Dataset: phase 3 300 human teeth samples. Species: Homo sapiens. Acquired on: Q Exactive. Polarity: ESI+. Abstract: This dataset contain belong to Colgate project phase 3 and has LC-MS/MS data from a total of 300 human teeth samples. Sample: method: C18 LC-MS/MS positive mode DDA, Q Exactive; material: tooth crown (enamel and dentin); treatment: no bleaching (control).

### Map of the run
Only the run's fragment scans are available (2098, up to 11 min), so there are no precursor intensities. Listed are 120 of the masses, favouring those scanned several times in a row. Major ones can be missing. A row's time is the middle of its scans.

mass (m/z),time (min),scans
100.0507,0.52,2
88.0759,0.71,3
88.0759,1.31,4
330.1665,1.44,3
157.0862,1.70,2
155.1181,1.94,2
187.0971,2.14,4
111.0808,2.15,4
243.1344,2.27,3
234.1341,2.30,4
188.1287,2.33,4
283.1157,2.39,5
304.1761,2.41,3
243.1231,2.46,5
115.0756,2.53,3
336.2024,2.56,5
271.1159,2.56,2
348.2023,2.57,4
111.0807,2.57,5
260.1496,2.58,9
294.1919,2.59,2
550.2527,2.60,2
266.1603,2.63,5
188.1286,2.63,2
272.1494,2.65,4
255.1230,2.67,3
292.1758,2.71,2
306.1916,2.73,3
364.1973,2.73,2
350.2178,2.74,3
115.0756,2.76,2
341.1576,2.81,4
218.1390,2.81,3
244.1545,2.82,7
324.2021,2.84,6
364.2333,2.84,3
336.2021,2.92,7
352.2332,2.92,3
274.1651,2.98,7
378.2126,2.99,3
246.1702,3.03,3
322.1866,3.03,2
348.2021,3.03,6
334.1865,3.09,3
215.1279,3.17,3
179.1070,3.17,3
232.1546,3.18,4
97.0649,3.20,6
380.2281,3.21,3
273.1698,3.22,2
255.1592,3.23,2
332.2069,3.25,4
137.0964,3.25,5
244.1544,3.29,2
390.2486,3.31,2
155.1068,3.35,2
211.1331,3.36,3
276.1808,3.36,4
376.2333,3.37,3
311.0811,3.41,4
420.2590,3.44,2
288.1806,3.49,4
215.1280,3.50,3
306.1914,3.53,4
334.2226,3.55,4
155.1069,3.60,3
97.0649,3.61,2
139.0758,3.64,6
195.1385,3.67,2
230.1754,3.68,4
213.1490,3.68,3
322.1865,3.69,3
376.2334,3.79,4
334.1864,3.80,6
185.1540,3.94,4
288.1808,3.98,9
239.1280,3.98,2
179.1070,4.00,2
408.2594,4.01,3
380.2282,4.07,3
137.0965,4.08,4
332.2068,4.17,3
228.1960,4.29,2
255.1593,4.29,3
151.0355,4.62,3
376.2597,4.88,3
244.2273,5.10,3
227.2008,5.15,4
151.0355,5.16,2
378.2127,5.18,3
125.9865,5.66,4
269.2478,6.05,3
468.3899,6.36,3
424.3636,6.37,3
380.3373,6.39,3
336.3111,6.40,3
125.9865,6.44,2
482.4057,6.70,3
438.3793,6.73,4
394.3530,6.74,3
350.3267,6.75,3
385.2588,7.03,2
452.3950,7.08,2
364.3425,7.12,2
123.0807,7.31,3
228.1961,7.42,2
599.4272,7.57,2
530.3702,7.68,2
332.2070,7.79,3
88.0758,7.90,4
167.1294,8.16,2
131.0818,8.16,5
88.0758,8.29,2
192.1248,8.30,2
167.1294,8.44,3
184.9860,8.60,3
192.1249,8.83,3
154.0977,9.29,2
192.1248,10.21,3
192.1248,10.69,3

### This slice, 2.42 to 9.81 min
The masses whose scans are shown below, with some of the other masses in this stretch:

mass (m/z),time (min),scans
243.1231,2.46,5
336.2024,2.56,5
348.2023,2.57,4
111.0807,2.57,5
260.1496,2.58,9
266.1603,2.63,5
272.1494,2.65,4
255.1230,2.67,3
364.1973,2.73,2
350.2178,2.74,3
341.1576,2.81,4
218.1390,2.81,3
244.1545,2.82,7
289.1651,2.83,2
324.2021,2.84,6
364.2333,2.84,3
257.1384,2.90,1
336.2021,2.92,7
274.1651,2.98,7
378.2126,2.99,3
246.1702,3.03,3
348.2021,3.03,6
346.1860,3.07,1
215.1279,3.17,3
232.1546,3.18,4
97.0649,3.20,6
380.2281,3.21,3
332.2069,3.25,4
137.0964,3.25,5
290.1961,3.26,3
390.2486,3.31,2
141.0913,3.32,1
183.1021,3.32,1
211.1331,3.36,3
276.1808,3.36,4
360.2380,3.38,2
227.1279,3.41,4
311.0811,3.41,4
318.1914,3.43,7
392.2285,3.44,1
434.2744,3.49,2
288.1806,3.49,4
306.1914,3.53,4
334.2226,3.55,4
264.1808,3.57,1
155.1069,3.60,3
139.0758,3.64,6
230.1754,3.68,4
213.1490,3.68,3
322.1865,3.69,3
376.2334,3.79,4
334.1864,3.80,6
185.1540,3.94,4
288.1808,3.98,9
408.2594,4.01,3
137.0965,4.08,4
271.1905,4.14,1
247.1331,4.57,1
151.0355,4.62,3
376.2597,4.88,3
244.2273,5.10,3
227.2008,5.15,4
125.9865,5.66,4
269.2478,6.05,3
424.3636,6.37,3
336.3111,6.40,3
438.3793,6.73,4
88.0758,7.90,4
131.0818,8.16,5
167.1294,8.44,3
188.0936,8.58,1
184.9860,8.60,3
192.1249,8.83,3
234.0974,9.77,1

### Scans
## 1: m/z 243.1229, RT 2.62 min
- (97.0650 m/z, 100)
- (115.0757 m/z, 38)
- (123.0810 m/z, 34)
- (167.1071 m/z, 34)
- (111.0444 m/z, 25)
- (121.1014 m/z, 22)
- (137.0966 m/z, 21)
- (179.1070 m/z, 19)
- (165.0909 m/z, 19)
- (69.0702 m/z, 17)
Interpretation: Likely formula C12H18O5 ([M+H]+, ion C12H19O5+). Estimated probability 0.86.
Peak formulas, by exact mass:
  m/z 179.1070 C11H15O2+ loss of CH2O2 + H2O
  m/z 167.1071 C10H15O2+ loss of C2H4O3
  m/z 165.0909 C10H13O2+ loss of C2H6O3
  m/z 137.0966 C9H13O+ loss of C3H6O4
  m/z 121.1014 C9H13+ loss of C3H6O5
  m/z 115.0757 C6H11O2+ loss of C6H8O3
  m/z 111.0444 C6H7O2+ loss of C6H12O3
  m/z 97.0650 C6H9O+ loss of C6H10O4
  m/z 69.0702 C5H9+ loss of C7H10O5

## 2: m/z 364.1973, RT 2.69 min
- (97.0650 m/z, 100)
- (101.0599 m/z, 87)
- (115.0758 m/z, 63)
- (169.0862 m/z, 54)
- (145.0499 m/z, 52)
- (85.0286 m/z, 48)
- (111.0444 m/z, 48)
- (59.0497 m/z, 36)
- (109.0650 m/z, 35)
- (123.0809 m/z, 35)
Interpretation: Composition C16H30NO8+; not identified further. Another ion of the same compound would help confirm this. Estimated probability 0.91.
Peak formulas, by exact mass:
  m/z 169.0862 C9H13O3+ loss of C7H17NO5
  m/z 145.0499 C6H9O4+
  m/z 115.0758 C6H11O2+
  m/z 111.0444 C6H7O2+
  m/z 109.0650 C7H9O+
  m/z 101.0599 C5H9O2+
  m/z 97.0650 C6H9O+
  m/z 85.0286 C4H5O2+
  m/z 59.0497 C3H7O+

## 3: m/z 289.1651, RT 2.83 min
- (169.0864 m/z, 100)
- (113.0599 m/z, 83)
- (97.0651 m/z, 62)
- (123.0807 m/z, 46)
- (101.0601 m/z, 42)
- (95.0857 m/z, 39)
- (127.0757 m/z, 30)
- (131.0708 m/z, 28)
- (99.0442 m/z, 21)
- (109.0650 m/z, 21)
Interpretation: Composition C14H25O6+; not identified further. Estimated probability 0.91.
Peak formulas, by exact mass:
  m/z 169.0864 C9H13O3+ loss of C5H12O3
  m/z 131.0708 C6H11O3+ loss of C8H14O3
  m/z 127.0757 C7H11O2+ loss of C7H14O4
  m/z 113.0599 C6H9O2+ loss of C8H16O4
  m/z 109.0650 C7H9O+ loss of C7H16O5
  m/z 101.0601 C5H9O2+ loss of C9H16O4
  m/z 99.0442 C5H7O2+ loss of C9H18O4
  m/z 97.0651 C6H9O+ loss of C8H16O5
  m/z 95.0857 C7H11+ loss of C7H14O6

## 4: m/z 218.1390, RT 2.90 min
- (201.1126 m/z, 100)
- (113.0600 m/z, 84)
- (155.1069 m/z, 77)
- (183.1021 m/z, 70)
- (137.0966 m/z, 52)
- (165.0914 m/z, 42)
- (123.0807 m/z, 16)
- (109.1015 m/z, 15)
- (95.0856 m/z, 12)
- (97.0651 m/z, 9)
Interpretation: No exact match. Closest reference: gamma-Octanolactone, CCCCC1CCC(=O)O1 ([M+NH4]+ 160.1332), shifted by +58.0055 (+C2H2O2). Likely C10H16O4, observed as [M+NH4]+. The link is tentative.
Peak formulas, by exact mass:
  m/z 201.1126 C10H17O4+ loss of NH3
  m/z 183.1021 C10H15O3+ loss of H2O + NH3
  m/z 165.0914 C10H13O2+ loss of 2 H2O + NH3
  m/z 155.1069 C9H15O2+ loss of CH5NO2
  m/z 113.0600 C6H9O2+ loss of C4H11NO2

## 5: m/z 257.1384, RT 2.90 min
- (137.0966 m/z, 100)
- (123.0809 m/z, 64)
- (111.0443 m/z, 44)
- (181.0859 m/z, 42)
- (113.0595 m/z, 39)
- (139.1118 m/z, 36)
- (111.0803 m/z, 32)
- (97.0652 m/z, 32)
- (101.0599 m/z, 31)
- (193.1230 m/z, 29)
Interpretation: Likely formula C13H20O5 ([M+H]+, ion C13H21O5+). Estimated probability 0.93.
Peak formulas, by exact mass:
  m/z 193.1230 C12H17O2+ loss of CH2O2 + H2O
  m/z 181.0859 C10H13O3+ loss of C3H8O2
  m/z 139.1118 C9H15O+ loss of C4H6O4
  m/z 137.0966 C9H13O+ loss of C4H8O4
  m/z 113.0595 C6H9O2+ loss of C7H12O3
  m/z 111.0803 C7H11O+ loss of C6H10O4
  m/z 111.0443 C6H7O2+ loss of C7H14O3
  m/z 101.0599 C5H9O2+ loss of C8H12O3
  m/z 97.0652 C6H9O+ loss of C7H12O4

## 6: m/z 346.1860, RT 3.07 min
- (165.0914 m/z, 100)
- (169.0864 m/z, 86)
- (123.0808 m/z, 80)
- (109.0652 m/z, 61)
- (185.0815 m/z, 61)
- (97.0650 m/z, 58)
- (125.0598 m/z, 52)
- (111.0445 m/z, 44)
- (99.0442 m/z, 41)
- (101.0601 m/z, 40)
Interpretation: Likely formula C16H24O7 ([M+NH4]+, ion C16H28NO7+). Estimated probability 0.96.
Peak formulas, by exact mass:
  m/z 185.0815 C9H13O4+ loss of C7H15NO3
  m/z 169.0864 C9H13O3+ loss of C7H15NO4
  m/z 165.0914 C10H13O2+ loss of C6H15NO5
  m/z 125.0598 C7H9O2+
  m/z 111.0445 C6H7O2+
  m/z 109.0652 C7H9O+
  m/z 101.0601 C5H9O2+
  m/z 99.0442 C5H7O2+
  m/z 97.0650 C6H9O+

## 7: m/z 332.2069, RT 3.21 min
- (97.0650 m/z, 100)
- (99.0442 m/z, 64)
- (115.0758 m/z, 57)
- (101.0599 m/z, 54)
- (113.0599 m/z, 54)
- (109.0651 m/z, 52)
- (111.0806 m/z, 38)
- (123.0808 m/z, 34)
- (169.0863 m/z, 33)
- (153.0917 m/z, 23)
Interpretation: Likely formula C16H26O6 ([M+NH4]+, ion C16H30NO6+). Estimated probability 0.85.
Peak formulas, by exact mass:
  m/z 169.0863 C9H13O3+ loss of C7H17NO3
  m/z 153.0917 C9H13O2+ loss of C7H17NO4
  m/z 115.0758 C6H11O2+
  m/z 113.0599 C6H9O2+
  m/z 111.0806 C7H11O+
  m/z 109.0651 C7H9O+
  m/z 101.0599 C5H9O2+
  m/z 99.0442 C5H7O2+
  m/z 97.0650 C6H9O+

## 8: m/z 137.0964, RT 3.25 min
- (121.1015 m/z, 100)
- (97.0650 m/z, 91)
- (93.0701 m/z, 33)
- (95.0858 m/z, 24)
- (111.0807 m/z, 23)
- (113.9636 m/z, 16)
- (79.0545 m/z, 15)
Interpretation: Composition C9H13O+; not identified further. Estimated probability 1.00.
Peak formulas, by exact mass:
  m/z 111.0807 C7H11O+ loss of C2H2
  m/z 97.0650 C6H9O+ loss of C3H4
  m/z 95.0858 C7H11+ loss of C2H2O
  m/z 93.0701 C7H9+ loss of C2H4O
  m/z 79.0545 C6H7+ loss of C3H6O

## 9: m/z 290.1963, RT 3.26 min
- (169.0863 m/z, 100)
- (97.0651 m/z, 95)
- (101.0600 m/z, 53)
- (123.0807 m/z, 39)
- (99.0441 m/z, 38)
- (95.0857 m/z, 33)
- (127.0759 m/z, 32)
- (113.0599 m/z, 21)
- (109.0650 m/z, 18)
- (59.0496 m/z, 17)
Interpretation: Likely formula C14H24O5 ([M+NH4]+, ion C14H28NO5+). Estimated probability 0.90.
Peak formulas, by exact mass:
  m/z 127.0759 C7H11O2+ loss of C7H17NO3
  m/z 113.0599 C6H9O2+ loss of C8H19NO3
  m/z 109.0650 C7H9O+
  m/z 101.0600 C5H9O2+ loss of C9H19NO3
  m/z 99.0441 C5H7O2+ loss of C9H21NO3
  m/z 97.0651 C6H9O+ loss of C8H19NO4
  m/z 95.0857 C7H11+ loss of C7H17NO5
  m/z 59.0496 C3H7O+

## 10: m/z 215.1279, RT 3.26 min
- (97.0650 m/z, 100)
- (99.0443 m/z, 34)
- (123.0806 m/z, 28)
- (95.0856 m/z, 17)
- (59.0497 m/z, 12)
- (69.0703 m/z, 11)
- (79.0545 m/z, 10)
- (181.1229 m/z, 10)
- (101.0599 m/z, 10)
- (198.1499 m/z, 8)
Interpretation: Likely formula C11H18O4 ([M+H]+, ion C11H19O4+). Estimated probability 0.73.
Peak formulas, by exact mass:
  m/z 101.0599 C5H9O2+ loss of C6H10O2
  m/z 99.0443 C5H7O2+ loss of C6H12O2
  m/z 97.0650 C6H9O+ loss of C5H10O3
  m/z 95.0856 C7H11+ loss of C4H8O4
  m/z 79.0545 C6H7+ loss of C5H12O4
  m/z 69.0703 C5H9+ loss of C6H10O4
  m/z 59.0497 C3H7O+ loss of C8H12O3

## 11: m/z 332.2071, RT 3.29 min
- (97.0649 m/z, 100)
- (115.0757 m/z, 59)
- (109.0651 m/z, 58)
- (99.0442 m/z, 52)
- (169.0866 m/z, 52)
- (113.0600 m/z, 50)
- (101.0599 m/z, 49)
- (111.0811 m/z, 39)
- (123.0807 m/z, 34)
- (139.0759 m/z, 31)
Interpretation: Likely formula C16H26O6 ([M+NH4]+, ion C16H30NO6+). Estimated probability 0.86.
Peak formulas, by exact mass:
  m/z 169.0866 C9H13O3+ loss of C7H17NO3
  m/z 139.0759 C8H11O2+ loss of C8H19NO4
  m/z 115.0757 C6H11O2+
  m/z 113.0600 C6H9O2+
  m/z 111.0811 C7H11O+
  m/z 109.0651 C7H9O+
  m/z 101.0599 C5H9O2+
  m/z 99.0442 C5H7O2+
  m/z 97.0649 C6H9O+

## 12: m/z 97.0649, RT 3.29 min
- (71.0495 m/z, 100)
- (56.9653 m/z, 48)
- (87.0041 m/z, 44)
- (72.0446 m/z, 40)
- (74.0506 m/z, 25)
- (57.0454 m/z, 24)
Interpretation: Tentative composition C6H9O+. Some main peaks are unassigned, so the spectrum may be mixed.

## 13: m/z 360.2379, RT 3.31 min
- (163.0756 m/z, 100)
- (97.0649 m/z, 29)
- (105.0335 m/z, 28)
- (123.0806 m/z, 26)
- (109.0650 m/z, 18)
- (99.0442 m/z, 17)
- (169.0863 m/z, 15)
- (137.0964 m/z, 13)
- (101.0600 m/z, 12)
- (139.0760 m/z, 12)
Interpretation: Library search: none. Ranked ion formulas (unconfirmed): C18H34NO6+, score 0.79. Under C18H34NO6+: assigned ions: 169.0863 C9H13O3+, 163.0756 C10H11O2+, 139.0760 C8H11O2+, 137.0964 C9H13O+, 109.0650 C7H9O+, 105.0335 C7H5O+, 101.0600 C5H9O2+, 99.0442 C5H7O2+, 97.0649 C6H9O+.

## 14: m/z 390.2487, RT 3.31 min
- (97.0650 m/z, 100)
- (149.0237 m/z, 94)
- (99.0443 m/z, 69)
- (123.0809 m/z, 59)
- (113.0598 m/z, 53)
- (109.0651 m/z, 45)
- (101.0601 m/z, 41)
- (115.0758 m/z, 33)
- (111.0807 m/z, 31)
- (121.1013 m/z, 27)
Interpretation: Tentative composition C19H36NO7+. Estimated probability 0.81.
Peak formulas, by exact mass:
  m/z 149.0237 C8H5O3+
  m/z 121.1013 C9H13+
  m/z 115.0758 C6H11O2+
  m/z 113.0598 C6H9O2+
  m/z 111.0807 C7H11O+
  m/z 109.0651 C7H9O+
  m/z 101.0601 C5H9O2+
  m/z 99.0443 C5H7O2+
  m/z 97.0650 C6H9O+

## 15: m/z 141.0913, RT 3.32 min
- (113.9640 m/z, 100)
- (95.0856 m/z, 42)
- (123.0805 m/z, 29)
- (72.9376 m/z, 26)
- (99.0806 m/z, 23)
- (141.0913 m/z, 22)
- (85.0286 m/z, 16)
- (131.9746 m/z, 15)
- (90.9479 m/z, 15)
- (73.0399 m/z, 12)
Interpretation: Likely formula C8H12O2 ([M+H]+, ion C8H13O2+). Some main peaks are unassigned, so the spectrum may be mixed.

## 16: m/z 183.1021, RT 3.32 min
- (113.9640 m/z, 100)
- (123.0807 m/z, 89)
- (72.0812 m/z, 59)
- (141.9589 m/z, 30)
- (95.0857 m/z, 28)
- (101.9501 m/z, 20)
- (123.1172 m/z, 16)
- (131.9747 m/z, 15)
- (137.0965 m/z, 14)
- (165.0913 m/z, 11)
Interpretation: Likely formula C10H14O3 ([M+H]+, ion C10H15O3+). Some main peaks are unassigned, so the spectrum may be mixed.

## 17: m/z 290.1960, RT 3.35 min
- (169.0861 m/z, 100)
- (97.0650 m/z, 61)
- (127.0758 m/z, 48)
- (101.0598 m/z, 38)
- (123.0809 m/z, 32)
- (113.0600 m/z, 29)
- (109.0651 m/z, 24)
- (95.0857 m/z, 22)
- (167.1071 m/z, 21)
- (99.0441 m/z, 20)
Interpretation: Likely formula C14H24O5 ([M+NH4]+, ion C14H28NO5+). Estimated probability 0.90.
Peak formulas, by exact mass:
  m/z 127.0758 C7H11O2+ loss of C7H17NO3
  m/z 113.0600 C6H9O2+ loss of C8H19NO3
  m/z 109.0651 C7H9O+
  m/z 101.0598 C5H9O2+ loss of C9H19NO3
  m/z 99.0441 C5H7O2+ loss of C9H21NO3
  m/z 97.0650 C6H9O+ loss of C8H19NO4
  m/z 95.0857 C7H11+ loss of C7H17NO5

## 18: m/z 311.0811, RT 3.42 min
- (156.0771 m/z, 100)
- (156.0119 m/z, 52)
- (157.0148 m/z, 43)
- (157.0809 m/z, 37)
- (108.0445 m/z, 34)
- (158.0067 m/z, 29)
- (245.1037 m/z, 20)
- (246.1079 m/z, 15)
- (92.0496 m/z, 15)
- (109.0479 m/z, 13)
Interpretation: Likely Sulfadimethoxine, COc1cc(NS(=O)(=O)c2ccc(N)cc2)nc(OC)n1 (C12H14N4O4S, [M+H]+). Estimated probability 0.77.
Possible structures for C12H14N4O4S [M+H]+ (probability):
  Sulfadimethoxine, COc1cc(NS(=O)(=O)c2ccc(N)cc2)nc(OC)n1 (77%)
  sulphamoprine, COc1cc(OC)nc(NS(=O)(=O)c2ccc(N)cc2)n1 (9%)
  Sulfadoxine, COc1ncnc(NS(=O)(=O)c2ccc(N)cc2)c1OC (5%)
  none of these (9%)
Peak formulas, by exact mass:
  m/z 245.1037 C12H13N4O2+ loss of H2O2S
  m/z 156.0771 C6H10N3O2+ from *Nc1cc(OC)nc(OC)n1
  m/z 156.0119 C6H6NO2S+ from *S(=O)(=O)c1ccc(N)cc1
  m/z 108.0445 C6H6NO+
  m/z 92.0496 C6H6N+ from *c1ccc(N)cc1

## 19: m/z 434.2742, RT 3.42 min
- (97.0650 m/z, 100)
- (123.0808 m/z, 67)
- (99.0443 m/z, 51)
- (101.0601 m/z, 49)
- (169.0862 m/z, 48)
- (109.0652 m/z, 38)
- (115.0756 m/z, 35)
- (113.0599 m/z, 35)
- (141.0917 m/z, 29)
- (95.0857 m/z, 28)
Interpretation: Tentative composition C21H40NO8+. Estimated probability 0.89.
Peak formulas, by exact mass:
  m/z 169.0862 C9H13O3+
  m/z 141.0917 C8H13O2+
  m/z 115.0756 C6H11O2+
  m/z 113.0599 C6H9O2+
  m/z 109.0652 C7H9O+
  m/z 101.0601 C5H9O2+
  m/z 99.0443 C5H7O2+
  m/z 97.0650 C6H9O+
  m/z 95.0857 C7H11+

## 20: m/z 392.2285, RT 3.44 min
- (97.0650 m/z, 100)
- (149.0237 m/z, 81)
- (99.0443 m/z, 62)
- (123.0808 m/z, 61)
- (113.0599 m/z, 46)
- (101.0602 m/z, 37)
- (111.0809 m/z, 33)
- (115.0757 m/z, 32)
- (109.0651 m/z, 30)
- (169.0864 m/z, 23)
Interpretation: Likely formula C18H30O8 ([M+NH4]+, ion C18H34NO8+). Estimated probability 0.87.
Peak formulas, by exact mass:
  m/z 169.0864 C9H13O3+
  m/z 149.0237 C8H5O3+
  m/z 115.0757 C6H11O2+
  m/z 113.0599 C6H9O2+
  m/z 111.0809 C7H11O+
  m/z 109.0651 C7H9O+
  m/z 101.0602 C5H9O2+
  m/z 99.0443 C5H7O2+
  m/z 97.0650 C6H9O+

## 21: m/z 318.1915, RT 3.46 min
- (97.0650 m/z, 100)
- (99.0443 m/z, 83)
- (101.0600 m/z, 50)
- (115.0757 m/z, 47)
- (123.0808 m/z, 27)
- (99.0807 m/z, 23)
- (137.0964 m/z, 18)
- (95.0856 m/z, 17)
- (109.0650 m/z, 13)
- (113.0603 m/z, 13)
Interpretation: Likely formula C15H24O6 ([M+NH4]+, ion C15H28NO6+). Estimated probability 0.88.
Possible structures for C15H24O6 [M+NH4]+ (probability):
  CC=COC1C(C2COC(C)(C)O2)OC2OC(C)(C)OC21 (11%)
  none of these (89%)
Peak formulas, by exact mass:
  m/z 137.0964 C9H13O+ loss of C6H15NO5
  m/z 115.0757 C6H11O2+
  m/z 113.0603 C6H9O2+
  m/z 109.0650 C7H9O+
  m/z 101.0600 C5H9O2+
  m/z 99.0807 C6H11O+
  m/z 99.0443 C5H7O2+
  m/z 97.0650 C6H9O+
  m/z 95.0856 C7H11+

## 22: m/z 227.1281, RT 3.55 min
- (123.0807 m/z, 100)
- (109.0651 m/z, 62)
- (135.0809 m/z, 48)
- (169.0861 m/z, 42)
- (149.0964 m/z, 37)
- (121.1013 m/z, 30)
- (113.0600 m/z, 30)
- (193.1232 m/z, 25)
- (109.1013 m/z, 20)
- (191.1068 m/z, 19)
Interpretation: Likely formula C12H18O4 ([M+H]+, ion C12H19O4+). Estimated probability 0.83.
Peak formulas, by exact mass:
  m/z 191.1068 C12H15O2+ loss of 2 H2O
  m/z 169.0861 C9H13O3+ loss of C3H6O
  m/z 149.0964 C10H13O+ loss of C2H6O3
  m/z 135.0809 C9H11O+ loss of C3H8O3
  m/z 121.1013 C9H13+ loss of C3H6O4
  m/z 113.0600 C6H9O2+ loss of C6H10O2
  m/z 109.1013 C8H13+ loss of C4H6O4
  m/z 109.0651 C7H9O+ loss of C5H10O3

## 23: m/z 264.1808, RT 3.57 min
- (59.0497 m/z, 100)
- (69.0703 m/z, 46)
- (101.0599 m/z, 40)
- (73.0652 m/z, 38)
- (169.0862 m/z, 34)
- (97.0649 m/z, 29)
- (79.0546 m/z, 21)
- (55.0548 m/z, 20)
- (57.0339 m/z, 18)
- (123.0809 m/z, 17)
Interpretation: Likely formula C12H22O5 ([M+NH4]+, ion C12H26NO5+). Estimated probability 0.94.
Peak formulas, by exact mass:
  m/z 169.0862 C9H13O3+
  m/z 101.0599 C5H9O2+ loss of C7H17NO3
  m/z 97.0649 C6H9O+
  m/z 79.0546 C6H7+
  m/z 73.0652 C4H9O+ loss of C8H17NO4
  m/z 69.0703 C5H9+ loss of C7H17NO5
  m/z 59.0497 C3H7O+
  m/z 57.0339 C3H5O+
  m/z 55.0548 C4H7+

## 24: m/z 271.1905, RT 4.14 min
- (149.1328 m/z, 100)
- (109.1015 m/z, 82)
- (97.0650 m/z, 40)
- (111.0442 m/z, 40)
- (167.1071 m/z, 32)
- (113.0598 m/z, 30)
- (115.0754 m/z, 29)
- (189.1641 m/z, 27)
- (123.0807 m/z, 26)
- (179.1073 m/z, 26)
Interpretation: Likely formula C15H26O4 ([M+H]+, ion C15H27O4+). Estimated probability 0.83.
Peak formulas, by exact mass:
  m/z 189.1641 C14H21+
  m/z 167.1071 C10H15O2+ loss of C5H12O2
  m/z 149.1328 C11H17+ loss of C4H10O4
  m/z 115.0754 C6H11O2+ loss of C9H16O2
  m/z 113.0598 C6H9O2+ loss of C9H18O2
  m/z 111.0442 C6H7O2+ loss of C9H20O2
  m/z 109.1015 C8H13+ loss of C7H14O4
  m/z 97.0650 C6H9O+ loss of C9H18O3

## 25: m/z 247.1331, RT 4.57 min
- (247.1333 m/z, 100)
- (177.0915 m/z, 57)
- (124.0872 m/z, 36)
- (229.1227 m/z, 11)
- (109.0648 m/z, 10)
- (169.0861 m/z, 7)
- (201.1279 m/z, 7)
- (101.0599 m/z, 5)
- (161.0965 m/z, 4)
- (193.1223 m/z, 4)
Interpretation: Composition C15H19O3+; not identified further. Estimated probability 1.00.
Peak formulas, by exact mass:
  m/z 247.1333 C15H19O3+ precursor
  m/z 229.1227 C15H17O2+ loss of H2O
  m/z 201.1279 C14H17O+ loss of CH2O2
  m/z 193.1223 C12H17O2+ loss of C3H2O
  m/z 177.0915 C11H13O2+ loss of C4H6O
  m/z 169.0861 C9H13O3+ loss of C6H6
  m/z 161.0965 C11H13O+ loss of C4H6O2
  m/z 109.0648 C7H9O+ loss of C8H10O2
  m/z 101.0599 C5H9O2+ loss of C10H10O

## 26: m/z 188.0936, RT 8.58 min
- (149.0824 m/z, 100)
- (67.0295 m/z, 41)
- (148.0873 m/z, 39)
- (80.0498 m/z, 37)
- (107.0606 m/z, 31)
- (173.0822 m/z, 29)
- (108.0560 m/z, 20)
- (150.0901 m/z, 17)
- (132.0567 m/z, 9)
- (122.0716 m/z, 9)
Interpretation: Level 4: C9H10N5+.
Peak formulas, by exact mass:
  m/z 149.0824 C7H9N4+ loss of C2HN
  m/z 148.0873 C8H10N3+ loss of CN2
  m/z 132.0567 C7H6N3+ loss of C2H4N2
  m/z 122.0716 C6H8N3+ loss of C3H2N2
  m/z 108.0560 C5H6N3+ loss of C4H4N2
  m/z 107.0606 C6H7N2+ loss of C3H3N3
  m/z 80.0498 C5H6N+ loss of C4H4N4
  m/z 67.0295 C3H3N2+ loss of C6H7N3

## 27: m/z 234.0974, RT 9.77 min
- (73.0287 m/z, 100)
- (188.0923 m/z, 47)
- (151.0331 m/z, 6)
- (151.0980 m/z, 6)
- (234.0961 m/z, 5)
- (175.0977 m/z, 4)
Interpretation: Composition C9H16NO6+; not identified further. Estimated probability 0.99.
Possible structures for C9H15NO6 [M+H]+ (probability):
  2-[bis(2-formyloxyethyl)amino]ethyl formate, O=COCCN(CCOC=O)CCOC=O (24%)
  3-[bis(2-formyloxyethyl)amino]propanoic acid, O=COCCN(CCOC=O)CCC(=O)O (5%)
  3-[bis(2-carboxyethyl)amino]propanoic acid, O=C(O)CCN(CCC(=O)O)CCC(=O)O (4%)
  none of these (67%)
Peak formulas, by exact mass:
  m/z 234.0961 C9H16NO6+ precursor
  m/z 188.0923 C8H14NO4+ loss of CH2O2
  m/z 175.0977 C8H15O4+ loss of CHNO2
  m/z 73.0287 C3H5O2+ loss of C6H11NO4

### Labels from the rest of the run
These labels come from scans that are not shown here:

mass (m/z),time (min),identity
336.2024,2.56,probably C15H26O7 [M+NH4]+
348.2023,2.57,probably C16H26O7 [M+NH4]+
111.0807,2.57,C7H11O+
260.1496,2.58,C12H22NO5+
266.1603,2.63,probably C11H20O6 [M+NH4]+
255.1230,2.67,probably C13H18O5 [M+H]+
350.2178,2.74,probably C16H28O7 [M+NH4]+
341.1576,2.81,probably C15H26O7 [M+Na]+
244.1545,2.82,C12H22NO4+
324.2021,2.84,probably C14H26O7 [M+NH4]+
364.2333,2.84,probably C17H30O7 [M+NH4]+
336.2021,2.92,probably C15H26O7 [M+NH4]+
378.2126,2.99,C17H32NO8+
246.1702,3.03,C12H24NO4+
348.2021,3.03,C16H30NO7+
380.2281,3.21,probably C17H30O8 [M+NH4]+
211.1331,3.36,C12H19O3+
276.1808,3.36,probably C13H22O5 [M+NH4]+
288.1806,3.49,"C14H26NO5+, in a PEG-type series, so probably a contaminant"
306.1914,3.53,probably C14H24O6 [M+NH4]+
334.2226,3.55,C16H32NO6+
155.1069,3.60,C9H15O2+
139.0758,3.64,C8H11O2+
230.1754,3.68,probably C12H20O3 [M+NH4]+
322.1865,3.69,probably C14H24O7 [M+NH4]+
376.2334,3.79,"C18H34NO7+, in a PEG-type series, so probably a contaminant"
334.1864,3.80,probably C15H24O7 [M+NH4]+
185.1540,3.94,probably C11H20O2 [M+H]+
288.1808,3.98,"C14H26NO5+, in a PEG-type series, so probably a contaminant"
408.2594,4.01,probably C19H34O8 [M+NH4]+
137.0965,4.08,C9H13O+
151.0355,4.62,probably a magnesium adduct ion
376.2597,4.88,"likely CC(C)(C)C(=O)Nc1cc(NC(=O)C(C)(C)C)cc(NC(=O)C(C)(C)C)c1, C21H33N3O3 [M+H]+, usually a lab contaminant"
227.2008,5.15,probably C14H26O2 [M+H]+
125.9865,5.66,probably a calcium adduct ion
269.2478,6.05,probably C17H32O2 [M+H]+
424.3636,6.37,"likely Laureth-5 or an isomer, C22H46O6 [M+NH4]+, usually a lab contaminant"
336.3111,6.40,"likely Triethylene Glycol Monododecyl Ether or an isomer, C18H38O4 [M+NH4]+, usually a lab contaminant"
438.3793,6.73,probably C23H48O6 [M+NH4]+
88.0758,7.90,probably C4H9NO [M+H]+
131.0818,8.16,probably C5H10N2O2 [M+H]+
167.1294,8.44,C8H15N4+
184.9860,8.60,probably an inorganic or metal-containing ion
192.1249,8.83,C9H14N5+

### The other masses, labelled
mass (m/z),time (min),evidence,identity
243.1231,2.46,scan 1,probably C12H18O5 [M+H]+
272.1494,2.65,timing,probably [M+NH4]+ of the molecule that gives 255.1230 (C13H18O5)
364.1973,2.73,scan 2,probably C16H30NO8+
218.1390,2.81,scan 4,probably C10H16O4 [M+NH4]+
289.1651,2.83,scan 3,C14H25O6+
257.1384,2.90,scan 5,probably C13H20O5 [M+H]+
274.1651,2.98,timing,probably [M+NH4]+ of the molecule that gives 257.1384 (C13H20O5)
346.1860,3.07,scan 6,probably C16H24O7 [M+NH4]+
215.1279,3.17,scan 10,probably C11H18O4 [M+H]+
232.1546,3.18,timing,probably [M+NH4]+ of the molecule that gives 215.1279 (C11H18O4)
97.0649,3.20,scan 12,tentatively C6H9O+ (the spectrum may be mixed)
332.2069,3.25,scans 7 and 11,"probably C16H26O6 [M+NH4]+, in a PEG-type series, so probably a contaminant"
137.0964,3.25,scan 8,C9H13O+
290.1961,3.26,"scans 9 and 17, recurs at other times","probably C14H24O5 [M+NH4]+ (perhaps background, or a peak's tail)"
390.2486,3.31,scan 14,tentatively C19H36NO7+
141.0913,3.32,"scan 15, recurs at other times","probably C8H12O2 [M+H]+ (the spectrum may be mixed) (perhaps background, or a peak's tail)"
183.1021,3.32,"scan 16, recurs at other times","probably C10H14O3 [M+H]+ (the spectrum may be mixed) (perhaps background, or a peak's tail)"
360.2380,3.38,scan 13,unlabelled
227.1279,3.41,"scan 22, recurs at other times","probably C12H18O4 [M+H]+ (perhaps background, or a peak's tail)"
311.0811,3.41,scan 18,"likely Sulfadimethoxine, C12H14N4O4S [M+H]+, often an added standard"
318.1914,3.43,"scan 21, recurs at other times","probably C15H24O6 [M+NH4]+ (perhaps background, or a peak's tail)"
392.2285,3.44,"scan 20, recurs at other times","probably C18H30O8 [M+NH4]+ (perhaps background, or a peak's tail)"
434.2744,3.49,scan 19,tentatively C21H40NO8+
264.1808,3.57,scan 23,probably C12H22O5 [M+NH4]+
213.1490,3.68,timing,probably [M+H]+ of the molecule that gives 230.1754 (C12H20O3)
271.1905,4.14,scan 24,probably C15H26O4 [M+H]+
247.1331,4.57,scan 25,C15H19O3+
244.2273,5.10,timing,probably [M+NH4]+ of the molecule that gives 227.2008 (C14H26O2)
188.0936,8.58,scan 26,C9H10N5+
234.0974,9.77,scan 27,C9H16NO6+

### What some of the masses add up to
- At 2.67 min, 2 masses probably come from one molecule, C13H18O5: 255.1230 [M+H]+ and 272.1494 [M+NH4]+.
- At 2.90 min, 2 masses probably come from one molecule, C13H20O5: 257.1384 [M+H]+ and 274.1651 [M+NH4]+.
- At 3.17 min, 2 masses probably come from one molecule, C11H18O4: 215.1279 [M+H]+ and 232.1546 [M+NH4]+.
- At 3.68 min, 2 masses probably come from one molecule, C12H20O3: 230.1754 [M+NH4]+ and 213.1490 [M+H]+.
- At 5.15 min, 2 masses probably come from one molecule, C14H26O2: 227.2008 [M+H]+ and 244.2273 [M+NH4]+.